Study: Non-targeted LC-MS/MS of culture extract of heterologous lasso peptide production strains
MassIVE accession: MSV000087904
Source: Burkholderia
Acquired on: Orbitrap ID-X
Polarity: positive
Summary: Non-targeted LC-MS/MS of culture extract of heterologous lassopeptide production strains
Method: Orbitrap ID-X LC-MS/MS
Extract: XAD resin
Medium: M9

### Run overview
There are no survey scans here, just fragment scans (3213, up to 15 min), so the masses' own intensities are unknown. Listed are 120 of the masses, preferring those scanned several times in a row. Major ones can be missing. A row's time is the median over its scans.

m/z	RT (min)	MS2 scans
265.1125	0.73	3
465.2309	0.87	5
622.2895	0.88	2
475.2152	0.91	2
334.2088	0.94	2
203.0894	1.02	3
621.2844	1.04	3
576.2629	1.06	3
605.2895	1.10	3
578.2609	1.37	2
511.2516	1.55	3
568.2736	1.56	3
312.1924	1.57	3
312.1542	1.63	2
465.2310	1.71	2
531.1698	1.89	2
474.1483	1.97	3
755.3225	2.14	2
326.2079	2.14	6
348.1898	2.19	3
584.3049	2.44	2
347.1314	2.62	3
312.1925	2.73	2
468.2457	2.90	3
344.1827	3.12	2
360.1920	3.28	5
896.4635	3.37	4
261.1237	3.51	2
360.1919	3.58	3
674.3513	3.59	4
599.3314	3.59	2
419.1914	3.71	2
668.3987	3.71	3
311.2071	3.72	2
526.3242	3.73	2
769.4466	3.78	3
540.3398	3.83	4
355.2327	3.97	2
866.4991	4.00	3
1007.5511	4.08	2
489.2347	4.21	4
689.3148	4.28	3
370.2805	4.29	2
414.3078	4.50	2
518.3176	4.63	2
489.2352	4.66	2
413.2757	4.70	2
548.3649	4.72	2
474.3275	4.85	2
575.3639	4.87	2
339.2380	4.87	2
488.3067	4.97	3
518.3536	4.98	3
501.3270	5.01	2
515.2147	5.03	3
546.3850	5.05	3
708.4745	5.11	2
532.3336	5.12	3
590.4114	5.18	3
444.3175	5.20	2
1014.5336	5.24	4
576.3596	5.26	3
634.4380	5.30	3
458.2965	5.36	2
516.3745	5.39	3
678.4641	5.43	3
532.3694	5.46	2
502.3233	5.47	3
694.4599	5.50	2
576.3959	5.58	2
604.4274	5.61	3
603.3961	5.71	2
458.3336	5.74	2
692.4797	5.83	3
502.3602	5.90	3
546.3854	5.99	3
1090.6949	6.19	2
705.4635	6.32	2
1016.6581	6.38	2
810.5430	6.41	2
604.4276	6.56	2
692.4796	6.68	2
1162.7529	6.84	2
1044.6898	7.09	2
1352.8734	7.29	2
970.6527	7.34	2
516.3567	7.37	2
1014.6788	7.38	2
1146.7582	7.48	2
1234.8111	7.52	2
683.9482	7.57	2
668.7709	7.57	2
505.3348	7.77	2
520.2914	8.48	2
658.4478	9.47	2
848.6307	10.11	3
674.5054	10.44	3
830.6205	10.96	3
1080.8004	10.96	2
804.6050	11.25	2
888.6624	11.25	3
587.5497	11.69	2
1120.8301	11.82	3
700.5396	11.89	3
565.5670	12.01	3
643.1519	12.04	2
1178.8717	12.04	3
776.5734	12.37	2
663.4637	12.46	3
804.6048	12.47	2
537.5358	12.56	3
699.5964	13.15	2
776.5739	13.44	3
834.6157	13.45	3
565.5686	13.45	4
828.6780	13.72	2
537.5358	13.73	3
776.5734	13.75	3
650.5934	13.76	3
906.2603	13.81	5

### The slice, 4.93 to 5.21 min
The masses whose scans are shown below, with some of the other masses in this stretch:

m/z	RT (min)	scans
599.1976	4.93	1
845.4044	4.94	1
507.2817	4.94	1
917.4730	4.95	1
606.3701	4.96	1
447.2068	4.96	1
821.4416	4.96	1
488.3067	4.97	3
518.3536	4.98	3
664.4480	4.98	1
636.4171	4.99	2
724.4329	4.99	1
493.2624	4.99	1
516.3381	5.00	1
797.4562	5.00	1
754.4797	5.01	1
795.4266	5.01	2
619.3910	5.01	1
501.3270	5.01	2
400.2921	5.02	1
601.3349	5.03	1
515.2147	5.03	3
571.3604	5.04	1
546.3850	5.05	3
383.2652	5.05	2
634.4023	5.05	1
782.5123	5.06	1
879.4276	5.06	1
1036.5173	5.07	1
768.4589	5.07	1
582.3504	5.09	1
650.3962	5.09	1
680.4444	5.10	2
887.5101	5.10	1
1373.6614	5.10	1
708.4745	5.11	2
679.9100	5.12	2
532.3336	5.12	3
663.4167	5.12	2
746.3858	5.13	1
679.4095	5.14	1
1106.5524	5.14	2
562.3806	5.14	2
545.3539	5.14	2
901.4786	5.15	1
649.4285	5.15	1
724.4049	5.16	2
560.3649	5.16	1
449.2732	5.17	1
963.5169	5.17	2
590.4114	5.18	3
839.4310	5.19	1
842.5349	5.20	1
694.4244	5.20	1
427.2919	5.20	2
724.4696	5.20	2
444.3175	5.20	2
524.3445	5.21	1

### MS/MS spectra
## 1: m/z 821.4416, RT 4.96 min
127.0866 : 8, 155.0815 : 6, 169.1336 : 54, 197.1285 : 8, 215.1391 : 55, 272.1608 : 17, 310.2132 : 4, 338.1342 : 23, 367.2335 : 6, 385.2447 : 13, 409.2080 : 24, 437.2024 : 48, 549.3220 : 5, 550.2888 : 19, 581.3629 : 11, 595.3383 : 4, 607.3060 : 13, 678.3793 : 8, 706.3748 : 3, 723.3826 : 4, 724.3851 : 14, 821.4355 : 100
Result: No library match. No formula scored well. By mass alone: 169.1336 C9H17N2O+, 155.0815 C7H11N2O2+, 127.0866 C6H11N2O+.

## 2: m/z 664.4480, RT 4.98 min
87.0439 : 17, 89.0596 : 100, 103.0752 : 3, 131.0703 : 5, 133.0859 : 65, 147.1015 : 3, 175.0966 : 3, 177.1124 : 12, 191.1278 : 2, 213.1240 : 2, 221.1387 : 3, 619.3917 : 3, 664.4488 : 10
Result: Likely formula C30H62O14 ([M+NH4]+, ion C30H66NO14+). (p = 0.96).
Fragment ions: 664.4488 = precursor; 131.0703 = C6H11O3+; 89.0596 = C4H9O2+; 87.0439 = C4H7O2+

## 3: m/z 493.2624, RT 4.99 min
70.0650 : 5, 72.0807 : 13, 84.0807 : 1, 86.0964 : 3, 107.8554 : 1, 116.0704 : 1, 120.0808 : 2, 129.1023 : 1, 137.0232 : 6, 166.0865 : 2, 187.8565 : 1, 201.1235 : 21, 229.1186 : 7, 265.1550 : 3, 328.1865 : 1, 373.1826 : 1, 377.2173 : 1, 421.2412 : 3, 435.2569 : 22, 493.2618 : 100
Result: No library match. No formula scored well. By mass alone: 166.0865 C9H12NO2+, 120.0808 C8H10N+, 86.0964 C5H12N+, 84.0807 C5H10N+, 72.0807 C4H10N+, 70.0650 C4H8N+.

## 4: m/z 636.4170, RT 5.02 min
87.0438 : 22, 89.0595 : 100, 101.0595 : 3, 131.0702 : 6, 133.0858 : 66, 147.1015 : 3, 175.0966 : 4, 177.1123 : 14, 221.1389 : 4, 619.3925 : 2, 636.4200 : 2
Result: Likely formula C28H58O14 ([M+NH4]+, ion C28H62NO14+). (p = 0.93).
Fragment ions: 636.4200 = precursor; 131.0702 = C6H11O3+; 89.0595 = C4H9O2+; 87.0438 = C4H7O2+
Candidates for C28H58O14 [M+NH4]+, with the chance of each: CCOCCOCCOCCOCCOCCOCCOCCOCCOCCOCCOCCOCCOCCO (0.19); OCCOCCOCCOCCOCCOCCOCCCCOCCOCCOCCOCCOCCOCCO (in silico) (0.13); something else (0.68)

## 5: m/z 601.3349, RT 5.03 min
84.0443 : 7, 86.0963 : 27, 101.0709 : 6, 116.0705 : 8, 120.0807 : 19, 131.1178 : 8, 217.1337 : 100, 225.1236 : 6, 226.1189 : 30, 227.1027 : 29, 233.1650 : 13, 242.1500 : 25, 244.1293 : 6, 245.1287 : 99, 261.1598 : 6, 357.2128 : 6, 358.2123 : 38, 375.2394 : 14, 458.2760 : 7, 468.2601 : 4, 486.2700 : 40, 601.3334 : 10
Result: Likely formula C30H44N6O7 ([M+H]+, ion C30H45N6O7+). (p = 1.00).
Fragment ions: 601.3334 = precursor; 486.2700 = C25H36N5O5+; 458.2760 = C24H36N5O4+; 375.2394 = C20H31N4O3+; 358.2123 = C20H28N3O3+; 357.2128 = C16H29N4O5+; 261.1598 = C15H21N2O2+; 245.1287 = C14H17N2O2+; 244.1293 = C10H18N3O4+; 242.1500 = C11H20N3O3+; 233.1650 = C14H21N2O+; 227.1027 = C10H15N2O4+; 226.1189 = C10H16N3O3+; 225.1236 = C11H17N2O3+; 217.1337 = C13H17N2O+; 131.1178 = C6H15N2O+; 120.0807 = C8H10N+; 116.0705 = C5H10NO2+; 101.0709 = C4H9N2O+; 86.0963 = C5H12N+; 84.0443 = C4H6NO+

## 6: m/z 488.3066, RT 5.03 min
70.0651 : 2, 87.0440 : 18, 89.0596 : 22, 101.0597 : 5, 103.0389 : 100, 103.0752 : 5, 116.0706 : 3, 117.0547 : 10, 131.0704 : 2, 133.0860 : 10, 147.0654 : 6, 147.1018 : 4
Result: Likely formula C21H42O11 ([M+NH4]+, ion C21H46NO11+). (p = 0.99).
Fragment ions: 147.1018 = C7H15O3+; 147.0654 = C6H11O4+; 117.0547 = C5H9O3+; 103.0752 = C5H11O2+; 103.0389 = C4H7O3+; 101.0597 = C5H9O2+; 89.0596 = C4H9O2+; 87.0440 = C4H7O2+
Candidates for C21H42O11 [M+NH4]+, with the chance of each: CCOC(=O)COCCOCCOCCOCCOCCOCCOCCOCCOC (0.10); CCOCCOCCOCCOCCOCCOCCOCCOCCOCC(=O)OC (0.05); CC(C)(C)OC(=O)COCCOCCOCCOCCOCCOCCOCCOCO (in silico) (0.04); something else (0.81)

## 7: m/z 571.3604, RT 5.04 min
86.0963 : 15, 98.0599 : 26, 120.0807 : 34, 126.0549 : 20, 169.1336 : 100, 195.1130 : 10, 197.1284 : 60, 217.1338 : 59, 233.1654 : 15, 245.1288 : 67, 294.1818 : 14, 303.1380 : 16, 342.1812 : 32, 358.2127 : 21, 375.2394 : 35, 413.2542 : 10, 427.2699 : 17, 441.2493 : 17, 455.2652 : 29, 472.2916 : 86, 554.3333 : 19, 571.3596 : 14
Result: Ion formula C30H47N6O5+; adduct and structure open. (p = 1.00).
Fragment ions: 571.3596 = precursor; 554.3333 = C30H44N5O5+ loss of NH3; 472.2916 = C25H38N5O4+ loss of C5H9NO; 455.2652 = C25H35N4O4+; 441.2493 = C24H33N4O4+; 427.2699 = C24H35N4O3+; 413.2542 = C23H33N4O3+; 375.2394 = C20H31N4O3+; 358.2127 = C20H28N3O3+; 342.1812 = C19H24N3O3+; 303.1380 = C21H19O2+; 294.1818 = C15H24N3O3+; 245.1288 = C14H17N2O2+; 233.1654 = C14H21N2O+; 217.1338 = C13H17N2O+; 197.1284 = C10H17N2O2+; 195.1130 = C10H15N2O2+; 169.1336 = C9H17N2O+; 126.0549 = C6H8NO2+; 120.0807 = C8H10N+; 98.0599 = C5H8NO+; 86.0963 = C5H12N+

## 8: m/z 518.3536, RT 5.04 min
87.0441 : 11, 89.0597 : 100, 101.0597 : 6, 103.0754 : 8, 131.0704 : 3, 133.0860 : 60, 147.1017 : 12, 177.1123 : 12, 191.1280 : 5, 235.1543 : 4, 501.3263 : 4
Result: Likely formula C23H48O11 ([M+NH4]+, ion C23H52NO11+). (p = 0.97).
Fragment ions: 191.1280 = C9H19O4+; 147.1017 = C7H15O3+; 103.0754 = C5H11O2+; 101.0597 = C5H9O2+; 89.0597 = C4H9O2+; 87.0441 = C4H7O2+

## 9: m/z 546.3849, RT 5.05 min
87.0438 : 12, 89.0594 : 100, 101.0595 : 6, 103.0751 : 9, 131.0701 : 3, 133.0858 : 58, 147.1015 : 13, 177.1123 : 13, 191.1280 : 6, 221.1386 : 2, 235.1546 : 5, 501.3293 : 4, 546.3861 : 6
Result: Likely formula C25H52O11 ([M+NH4]+, ion C25H56NO11+). (p = 0.94).
Fragment ions: 546.3861 = precursor; 235.1546 = C11H23O5+; 191.1280 = C9H19O4+; 147.1015 = C7H15O3+; 103.0751 = C5H11O2+; 101.0595 = C5H9O2+; 89.0594 = C4H9O2+; 87.0438 = C4H7O2+
Candidates for C25H52O11 [M+NH4]+, with the chance of each: CC(CO)OCC(C)OCC(C)OCC(C)OCC(C)OCCOCCOCCOCCOCCO (in silico) (0.11); CC(O)COC(C)COC(C)COC(C)COC(C)COCCOCCOCCOCCOCCO (in silico) (0.05); something else (0.84)

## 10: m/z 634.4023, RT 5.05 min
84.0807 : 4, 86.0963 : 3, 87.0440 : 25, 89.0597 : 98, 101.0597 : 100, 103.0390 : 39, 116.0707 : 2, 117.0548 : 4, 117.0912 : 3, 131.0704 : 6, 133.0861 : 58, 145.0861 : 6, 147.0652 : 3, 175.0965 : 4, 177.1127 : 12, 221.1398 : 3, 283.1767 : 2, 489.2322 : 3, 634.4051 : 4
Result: Likely formula C28H56O14 ([M+NH4]+, ion C28H60NO14+). (p = 0.94).
Fragment ions: 634.4051 = precursor; 145.0861 = C7H13O3+; 131.0704 = C6H11O3+; 103.0390 = C4H7O3+; 101.0597 = C5H9O2+; 89.0597 = C4H9O2+; 87.0440 = C4H7O2+
Candidates for C28H56O14 [M+NH4]+, with the chance of each: CC(C)(C)OC(=O)COCCOCCOCCOCCOCCOCCOCCOCCOCCOCCOCCO (0.34); COC(=O)COCCOCCOCCOCCOCCOCCOCCOCCOCCOCCOCCOC(C)C (0.12); CCOCCOCCOCCOCCOCCOCCOCCOCCOCCOCCOCCOCCC(=O)OC (0.05); something else (0.49)

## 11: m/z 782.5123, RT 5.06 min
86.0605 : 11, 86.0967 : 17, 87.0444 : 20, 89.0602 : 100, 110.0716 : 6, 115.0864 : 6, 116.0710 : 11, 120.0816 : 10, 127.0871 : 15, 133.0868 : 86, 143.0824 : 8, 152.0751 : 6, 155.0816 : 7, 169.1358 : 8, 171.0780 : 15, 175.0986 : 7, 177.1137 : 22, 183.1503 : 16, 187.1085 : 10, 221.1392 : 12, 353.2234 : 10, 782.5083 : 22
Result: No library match. No formula scored well. By mass alone: 155.0816 C7H11N2O2+, 127.0871 C6H11N2O+, 116.0710 C5H10NO2+, 115.0864 C5H11N2O+, 110.0716 C5H8N3+, 89.0602 C4H9O2+, 87.0444 C4H7O2+, 86.0967 C5H12N+, 86.0605 C4H8NO+.

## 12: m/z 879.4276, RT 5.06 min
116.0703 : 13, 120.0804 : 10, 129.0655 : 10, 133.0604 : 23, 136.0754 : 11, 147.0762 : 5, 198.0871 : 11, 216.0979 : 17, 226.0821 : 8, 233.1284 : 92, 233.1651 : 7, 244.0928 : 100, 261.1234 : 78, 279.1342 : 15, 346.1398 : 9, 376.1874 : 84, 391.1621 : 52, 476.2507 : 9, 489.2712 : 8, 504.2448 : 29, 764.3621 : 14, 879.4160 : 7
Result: Likely formula C43H58N8O12 ([M+H]+, ion C43H59N8O12+). (p = 0.95).
Fragment ions: 879.4160 = precursor; 346.1398 = C17H20N3O5+; 279.1342 = C14H19N2O4+; 261.1234 = C14H17N2O3+; 244.0928 = C9H14N3O5+; 233.1651 = C14H21N2O+; 233.1284 = C13H17N2O2+; 226.0821 = C9H12N3O4+; 216.0979 = C8H14N3O4+; 198.0871 = C8H12N3O3+; 147.0762 = C5H11N2O3+; 136.0754 = C8H10NO+; 133.0604 = C4H9N2O3+; 129.0655 = C5H9N2O2+; 120.0804 = C8H10N+; 116.0703 = C5H10NO2+

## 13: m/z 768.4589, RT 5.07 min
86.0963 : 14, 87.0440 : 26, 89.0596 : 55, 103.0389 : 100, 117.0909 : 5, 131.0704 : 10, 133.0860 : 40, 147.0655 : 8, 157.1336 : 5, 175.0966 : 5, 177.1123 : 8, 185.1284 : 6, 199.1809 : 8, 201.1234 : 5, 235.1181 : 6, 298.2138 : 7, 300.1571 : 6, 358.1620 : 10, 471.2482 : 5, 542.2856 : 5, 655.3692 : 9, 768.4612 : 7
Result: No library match. No formula scored well. By mass alone: 157.1336 C8H17N2O+, 147.0655 C6H11O4+, 131.0704 C6H11O3+, 117.0909 C6H13O2+, 103.0389 C4H7O3+, 89.0596 C4H9O2+, 87.0440 C4H7O2+, 86.0963 C5H12N+.

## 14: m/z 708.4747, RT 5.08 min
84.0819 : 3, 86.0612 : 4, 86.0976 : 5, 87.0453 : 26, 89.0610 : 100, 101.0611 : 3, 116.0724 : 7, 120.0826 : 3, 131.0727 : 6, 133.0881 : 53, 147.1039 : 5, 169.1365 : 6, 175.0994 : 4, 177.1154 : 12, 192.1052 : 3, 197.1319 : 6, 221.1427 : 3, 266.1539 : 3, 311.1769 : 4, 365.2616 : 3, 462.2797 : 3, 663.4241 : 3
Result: Tentative composition C32H70NO15+. The call may need more than this one scan.

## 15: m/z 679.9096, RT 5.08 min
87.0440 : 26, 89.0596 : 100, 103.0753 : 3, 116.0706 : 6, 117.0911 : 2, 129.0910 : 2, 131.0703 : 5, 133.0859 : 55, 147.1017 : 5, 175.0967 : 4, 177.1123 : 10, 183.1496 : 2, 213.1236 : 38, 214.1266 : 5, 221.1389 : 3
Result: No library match. No formula scored well. By mass alone: 131.0703 C6H11O3+, 116.0706 C5H10NO2+, 89.0596 C4H9O2+, 87.0440 C4H7O2+.

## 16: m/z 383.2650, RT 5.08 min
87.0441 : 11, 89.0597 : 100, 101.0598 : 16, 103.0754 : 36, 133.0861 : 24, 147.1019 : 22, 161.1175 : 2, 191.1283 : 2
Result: Likely formula C18H38O8 ([M+H]+, ion C18H39O8+). (p = 0.96).
Fragment ions: 147.1019 = C7H15O3+; 103.0754 = C5H11O2+; 101.0598 = C5H9O2+; 89.0597 = C4H9O2+; 87.0441 = C4H7O2+

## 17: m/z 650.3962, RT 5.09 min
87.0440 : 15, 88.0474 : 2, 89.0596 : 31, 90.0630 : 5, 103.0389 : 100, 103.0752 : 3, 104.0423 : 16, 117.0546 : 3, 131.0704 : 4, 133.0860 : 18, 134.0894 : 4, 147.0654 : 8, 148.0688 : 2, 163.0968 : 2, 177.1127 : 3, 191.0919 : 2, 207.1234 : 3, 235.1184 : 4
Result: Likely formula C28H56O15 ([M+NH4]+, ion C28H60NO15+). (p = 0.97).
Fragment ions: 147.0654 = C6H11O4+; 131.0704 = C6H11O3+; 103.0389 = C4H7O3+; 89.0596 = C4H9O2+; 87.0440 = C4H7O2+
Candidates for C28H56O15 [M+NH4]+, with the chance of each: CCOC(=O)COCCOCCOCCOCCOCCOCCOCCOCCOCCOCCOCCOCCO (in silico) (0.06); COC(=O)CCOCCOCCOCCOCCOCCOCCOCCOCCOCCOCCOCCOCCO (0.04); something else (0.90)

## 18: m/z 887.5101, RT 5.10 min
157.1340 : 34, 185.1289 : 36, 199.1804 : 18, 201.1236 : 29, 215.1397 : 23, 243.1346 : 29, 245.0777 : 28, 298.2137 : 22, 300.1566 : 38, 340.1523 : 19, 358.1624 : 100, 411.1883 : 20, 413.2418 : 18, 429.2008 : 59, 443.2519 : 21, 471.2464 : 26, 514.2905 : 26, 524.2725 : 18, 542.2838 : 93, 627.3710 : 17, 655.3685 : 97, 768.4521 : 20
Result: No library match. No formula scored well. By mass alone: 157.1340 C8H17N2O+.

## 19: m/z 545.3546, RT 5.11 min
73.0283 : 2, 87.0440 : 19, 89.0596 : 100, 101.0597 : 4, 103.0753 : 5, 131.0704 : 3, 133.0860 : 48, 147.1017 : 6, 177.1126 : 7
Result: Ion formula C25H53O12+; adduct and structure open. (p = 0.96). Likely class: Organooxygen compounds.
Fragment ions: 147.1017 = C7H15O3+; 103.0753 = C5H11O2+; 101.0597 = C5H9O2+; 89.0596 = C4H9O2+; 87.0440 = C4H7O2+

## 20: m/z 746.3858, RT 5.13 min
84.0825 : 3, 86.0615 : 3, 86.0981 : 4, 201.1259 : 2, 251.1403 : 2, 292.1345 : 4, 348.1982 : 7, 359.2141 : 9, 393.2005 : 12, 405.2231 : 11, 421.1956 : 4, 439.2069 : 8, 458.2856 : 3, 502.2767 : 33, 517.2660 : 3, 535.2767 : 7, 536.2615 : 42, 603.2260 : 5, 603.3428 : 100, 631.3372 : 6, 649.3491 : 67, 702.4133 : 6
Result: Tentative composition C37H53N7NaO8+. This ion alone may not settle the call. (p = 0.55)

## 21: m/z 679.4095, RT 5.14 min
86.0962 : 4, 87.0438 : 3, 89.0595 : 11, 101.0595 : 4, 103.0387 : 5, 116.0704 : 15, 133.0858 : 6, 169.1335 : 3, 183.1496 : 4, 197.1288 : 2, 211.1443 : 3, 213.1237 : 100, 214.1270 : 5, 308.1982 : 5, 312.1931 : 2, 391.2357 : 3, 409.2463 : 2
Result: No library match. No formula scored well. By mass alone: 116.0704 C5H10NO2+, 103.0387 C4H7O3+, 89.0595 C4H9O2+.

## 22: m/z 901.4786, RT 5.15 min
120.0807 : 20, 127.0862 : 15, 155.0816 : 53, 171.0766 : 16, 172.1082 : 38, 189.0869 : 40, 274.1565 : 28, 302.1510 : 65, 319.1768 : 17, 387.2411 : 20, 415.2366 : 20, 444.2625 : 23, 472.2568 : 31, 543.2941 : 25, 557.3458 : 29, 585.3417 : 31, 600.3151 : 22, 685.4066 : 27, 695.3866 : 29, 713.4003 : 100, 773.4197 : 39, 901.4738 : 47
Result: Tentative composition C40H66N10NaO12+. This ion alone may not settle the call. (p = 0.66).
Fragment ions: 901.4738 = precursor; 319.1768 = C16H23N4O3+; 274.1565 = C18H21NNa+; 172.1082 = C7H14N3O2+; 171.0766 = C7H11N2O3+; 155.0816 = C7H11N2O2+; 127.0862 = C6H11N2O+; 120.0807 = C8H10N+

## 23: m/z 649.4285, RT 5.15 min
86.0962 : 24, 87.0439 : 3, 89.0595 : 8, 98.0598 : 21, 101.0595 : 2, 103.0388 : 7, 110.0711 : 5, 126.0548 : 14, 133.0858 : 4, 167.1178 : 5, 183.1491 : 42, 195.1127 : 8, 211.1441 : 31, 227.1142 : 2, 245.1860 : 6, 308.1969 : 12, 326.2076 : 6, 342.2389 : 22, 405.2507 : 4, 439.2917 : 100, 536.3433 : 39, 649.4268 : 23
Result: Likely formula C33H56N6O7 ([M+H]+, ion C33H57N6O7+). (p = 0.98).
Fragment ions: 649.4268 = precursor; 536.3433 = C27H46N5O6+; 439.2917 = C22H39N4O5+; 342.2389 = C17H32N3O4+; 326.2076 = C16H28N3O4+; 308.1969 = C16H26N3O3+; 245.1860 = C12H25N2O3+; 211.1441 = C11H19N2O2+; 195.1127 = C10H15N2O2+; 183.1491 = C10H19N2O+; 167.1178 = C9H15N2O+; 126.0548 = C6H8NO2+; 110.0711 = C5H8N3+; 103.0388 = C4H7O3+; 98.0598 = C5H8NO+; 86.0962 = C5H12N+

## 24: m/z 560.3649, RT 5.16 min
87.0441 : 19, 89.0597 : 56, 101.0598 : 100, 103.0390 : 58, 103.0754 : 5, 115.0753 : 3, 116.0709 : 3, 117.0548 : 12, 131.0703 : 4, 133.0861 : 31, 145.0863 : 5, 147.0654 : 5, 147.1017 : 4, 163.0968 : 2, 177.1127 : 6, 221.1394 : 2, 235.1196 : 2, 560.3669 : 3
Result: Likely formula C25H50O12 ([M+NH4]+, ion C25H54NO12+). (p = 0.98).
Fragment ions: 560.3669 = precursor; 147.0654 = C6H11O4+; 145.0863 = C7H13O3+; 131.0703 = C6H11O3+; 117.0548 = C5H9O3+; 103.0754 = C5H11O2+; 103.0390 = C4H7O3+; 101.0598 = C5H9O2+; 89.0597 = C4H9O2+; 87.0441 = C4H7O2+
Candidates for C25H50O12 [M+NH4]+, with the chance of each: COCCOCCOCCOCCOCCOCCOCCOCCOCCOCC(=O)OC(C)(C)C (0.23); CC(C)(C)OC(=O)CCOCCOCCOCCOCCOCCOCCOCCOCCOCCO (0.17); COC(=O)CCOCCOCCOCCOCCOCCOCCOCCOCCOCCOC(C)C (0.06); something else (0.54)

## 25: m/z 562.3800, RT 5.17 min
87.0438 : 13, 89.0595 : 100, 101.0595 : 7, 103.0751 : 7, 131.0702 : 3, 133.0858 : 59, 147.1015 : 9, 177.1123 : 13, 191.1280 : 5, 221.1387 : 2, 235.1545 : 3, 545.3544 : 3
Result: Likely formula C25H52O12 ([M+NH4]+, ion C25H56NO12+). (p = 0.98).
Fragment ions: 191.1280 = C9H19O4+; 147.1015 = C7H15O3+; 103.0751 = C5H11O2+; 101.0595 = C5H9O2+; 89.0595 = C4H9O2+; 87.0438 = C4H7O2+
Candidates for C25H52O12 [M+NH4]+, with the chance of each: CC(C)OCCOCCOCCOCCOCCOCCOCCOCCOCCOCCOCCO (0.06); CCOCCOCCOCCOCCOCCOCCOCCOCCOCCOCCOCCOC (0.05); CC(COCCOCCOCCOCCOCCO)OCC(C)OCC(C)OCCOCCOCCO (in silico) (0.04); something else (0.85)

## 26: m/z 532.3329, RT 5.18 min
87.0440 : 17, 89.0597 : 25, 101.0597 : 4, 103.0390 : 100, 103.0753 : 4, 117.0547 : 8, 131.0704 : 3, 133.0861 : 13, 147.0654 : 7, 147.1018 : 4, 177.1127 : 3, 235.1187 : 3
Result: Likely formula C23H46O12 ([M+NH4]+, ion C23H50NO12+). (p = 1.00).
Fragment ions: 147.0654 = C6H11O4+; 117.0547 = C5H9O3+; 103.0753 = C5H11O2+; 103.0390 = C4H7O3+; 89.0597 = C4H9O2+; 87.0440 = C4H7O2+

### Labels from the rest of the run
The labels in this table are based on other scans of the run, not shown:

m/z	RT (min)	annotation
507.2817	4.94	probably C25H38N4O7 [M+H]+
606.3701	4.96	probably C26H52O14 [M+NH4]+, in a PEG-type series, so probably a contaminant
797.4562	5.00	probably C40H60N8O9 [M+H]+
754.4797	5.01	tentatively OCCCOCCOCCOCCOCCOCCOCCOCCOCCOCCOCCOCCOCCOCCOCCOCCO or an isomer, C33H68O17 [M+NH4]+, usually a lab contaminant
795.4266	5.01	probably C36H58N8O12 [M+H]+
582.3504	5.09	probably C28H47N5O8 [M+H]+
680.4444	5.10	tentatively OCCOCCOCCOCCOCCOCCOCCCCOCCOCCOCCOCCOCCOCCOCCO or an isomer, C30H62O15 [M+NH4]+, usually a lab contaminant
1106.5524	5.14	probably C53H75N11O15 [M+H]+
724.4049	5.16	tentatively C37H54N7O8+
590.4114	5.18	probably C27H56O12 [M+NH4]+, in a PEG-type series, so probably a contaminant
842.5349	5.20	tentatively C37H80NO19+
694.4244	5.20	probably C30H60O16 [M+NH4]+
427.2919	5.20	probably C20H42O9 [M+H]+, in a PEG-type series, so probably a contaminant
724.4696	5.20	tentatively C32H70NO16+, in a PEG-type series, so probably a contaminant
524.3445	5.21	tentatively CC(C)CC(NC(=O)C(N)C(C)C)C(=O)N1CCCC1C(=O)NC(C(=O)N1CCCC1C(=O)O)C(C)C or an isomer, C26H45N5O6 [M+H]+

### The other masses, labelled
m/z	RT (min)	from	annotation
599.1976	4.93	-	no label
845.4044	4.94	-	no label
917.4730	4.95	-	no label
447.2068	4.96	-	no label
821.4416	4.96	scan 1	no label
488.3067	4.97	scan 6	probably C21H42O11 [M+NH4]+, in a PEG-type series, so probably a contaminant
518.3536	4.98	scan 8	probably C23H48O11 [M+NH4]+, in a PEG-type series, so probably a contaminant
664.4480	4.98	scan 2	probably C30H62O14 [M+NH4]+
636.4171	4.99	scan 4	probably C28H58O14 [M+NH4]+, in a PEG-type series, so probably a contaminant
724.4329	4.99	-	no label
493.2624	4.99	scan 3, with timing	probably [M+Na]+ of the molecule that gives 488.3067 (C21H42O11), in a PEG-type series, so probably a contaminant
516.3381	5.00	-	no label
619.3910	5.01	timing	probably [M+H]+ of the molecule that gives 636.4171 (C28H58O14), in a PEG-type series, so probably a contaminant
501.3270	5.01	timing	probably [M+H]+ of the molecule that gives 518.3536 (C23H48O11), in a PEG-type series, so probably a contaminant
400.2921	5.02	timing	probably [M+NH4]+ of the molecule that gives 383.2652 (C18H38O8), in a PEG-type series, so probably a contaminant
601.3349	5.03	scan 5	probably C30H44N6O7 [M+H]+
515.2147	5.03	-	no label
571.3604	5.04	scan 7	C30H47N6O5+
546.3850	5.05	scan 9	probably C25H52O11 [M+NH4]+, in a PEG-type series, so probably a contaminant
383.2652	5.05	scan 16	probably C18H38O8 [M+H]+, in a PEG-type series, so probably a contaminant
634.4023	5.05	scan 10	probably C28H56O14 [M+NH4]+, in a PEG-type series, so probably a contaminant
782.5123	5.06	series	probably an ethoxylated polymer, one of a series 44.026 Da apart in neutral mass
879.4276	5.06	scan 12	probably C43H58N8O12 [M+H]+
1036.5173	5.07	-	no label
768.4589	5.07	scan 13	no label
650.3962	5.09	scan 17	probably C28H56O15 [M+NH4]+
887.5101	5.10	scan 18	no label
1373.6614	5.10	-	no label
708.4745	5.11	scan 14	tentatively C32H70NO15+
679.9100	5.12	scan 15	no label
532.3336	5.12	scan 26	probably C23H46O12 [M+NH4]+, in a PEG-type series, so probably a contaminant
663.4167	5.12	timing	probably [M+H]+ of the molecule that gives 680.4444 (C30H62O15), usually a lab contaminant
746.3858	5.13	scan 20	tentatively C37H53N7NaO8+
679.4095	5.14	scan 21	no label
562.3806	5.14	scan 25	probably C25H52O12 [M+NH4]+, in a PEG-type series, so probably a contaminant
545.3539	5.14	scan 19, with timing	probably [M+H]+ of the molecule that gives 562.3806 (C25H52O12), in a PEG-type series, so probably a contaminant
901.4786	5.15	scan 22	tentatively C40H66N10NaO12+
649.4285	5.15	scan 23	probably C33H56N6O7 [M+H]+
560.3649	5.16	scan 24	probably C25H50O12 [M+NH4]+
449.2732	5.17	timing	probably [M+Na]+ of the molecule that gives 427.2919 (C20H42O9), in a PEG-type series, so probably a contaminant
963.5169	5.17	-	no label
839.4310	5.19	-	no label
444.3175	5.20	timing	probably [M+NH4]+ of the molecule that gives 427.2919 (C20H42O9), in a PEG-type series, so probably a contaminant

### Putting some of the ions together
- At 4.97 min, 2 masses probably come from one molecule, C21H42O11, in a PEG-type series, so probably a contaminant: 488.3067 [M+NH4]+ and 493.2624 [M+Na]+.
- At 4.98 min, 2 masses probably come from one molecule, C23H48O11, in a PEG-type series, so probably a contaminant: 518.3536 [M+NH4]+ and 501.3270 [M+H]+.
- At 4.99 min, 2 masses probably come from one molecule, C28H58O14, in a PEG-type series, so probably a contaminant: 636.4171 [M+NH4]+ and 619.3910 [M+H]+.
- At 5.05 min, 2 masses probably come from one molecule, C18H38O8, in a PEG-type series, so probably a contaminant: 383.2652 [M+H]+ and 400.2921 [M+NH4]+.
- At 5.10 min, 2 masses probably come from one molecule, tentatively OCCOCCOCCOCCOCCOCCOCCCCOCCOCCOCCOCCOCCOCCOCCO or an isomer (C30H62O15), usually a lab contaminant: 680.4444 [M+NH4]+ and 663.4167 [M+H]+.
- At 5.14 min, 2 masses probably come from one molecule, C25H52O12, in a PEG-type series, so probably a contaminant: 562.3806 [M+NH4]+ and 545.3539 [M+H]+.
- At 5.20 min, 3 masses probably come from one molecule, C20H42O9, in a PEG-type series, so probably a contaminant: 427.2919 [M+H]+, 449.2732 [M+Na]+ and 444.3175 [M+NH4]+.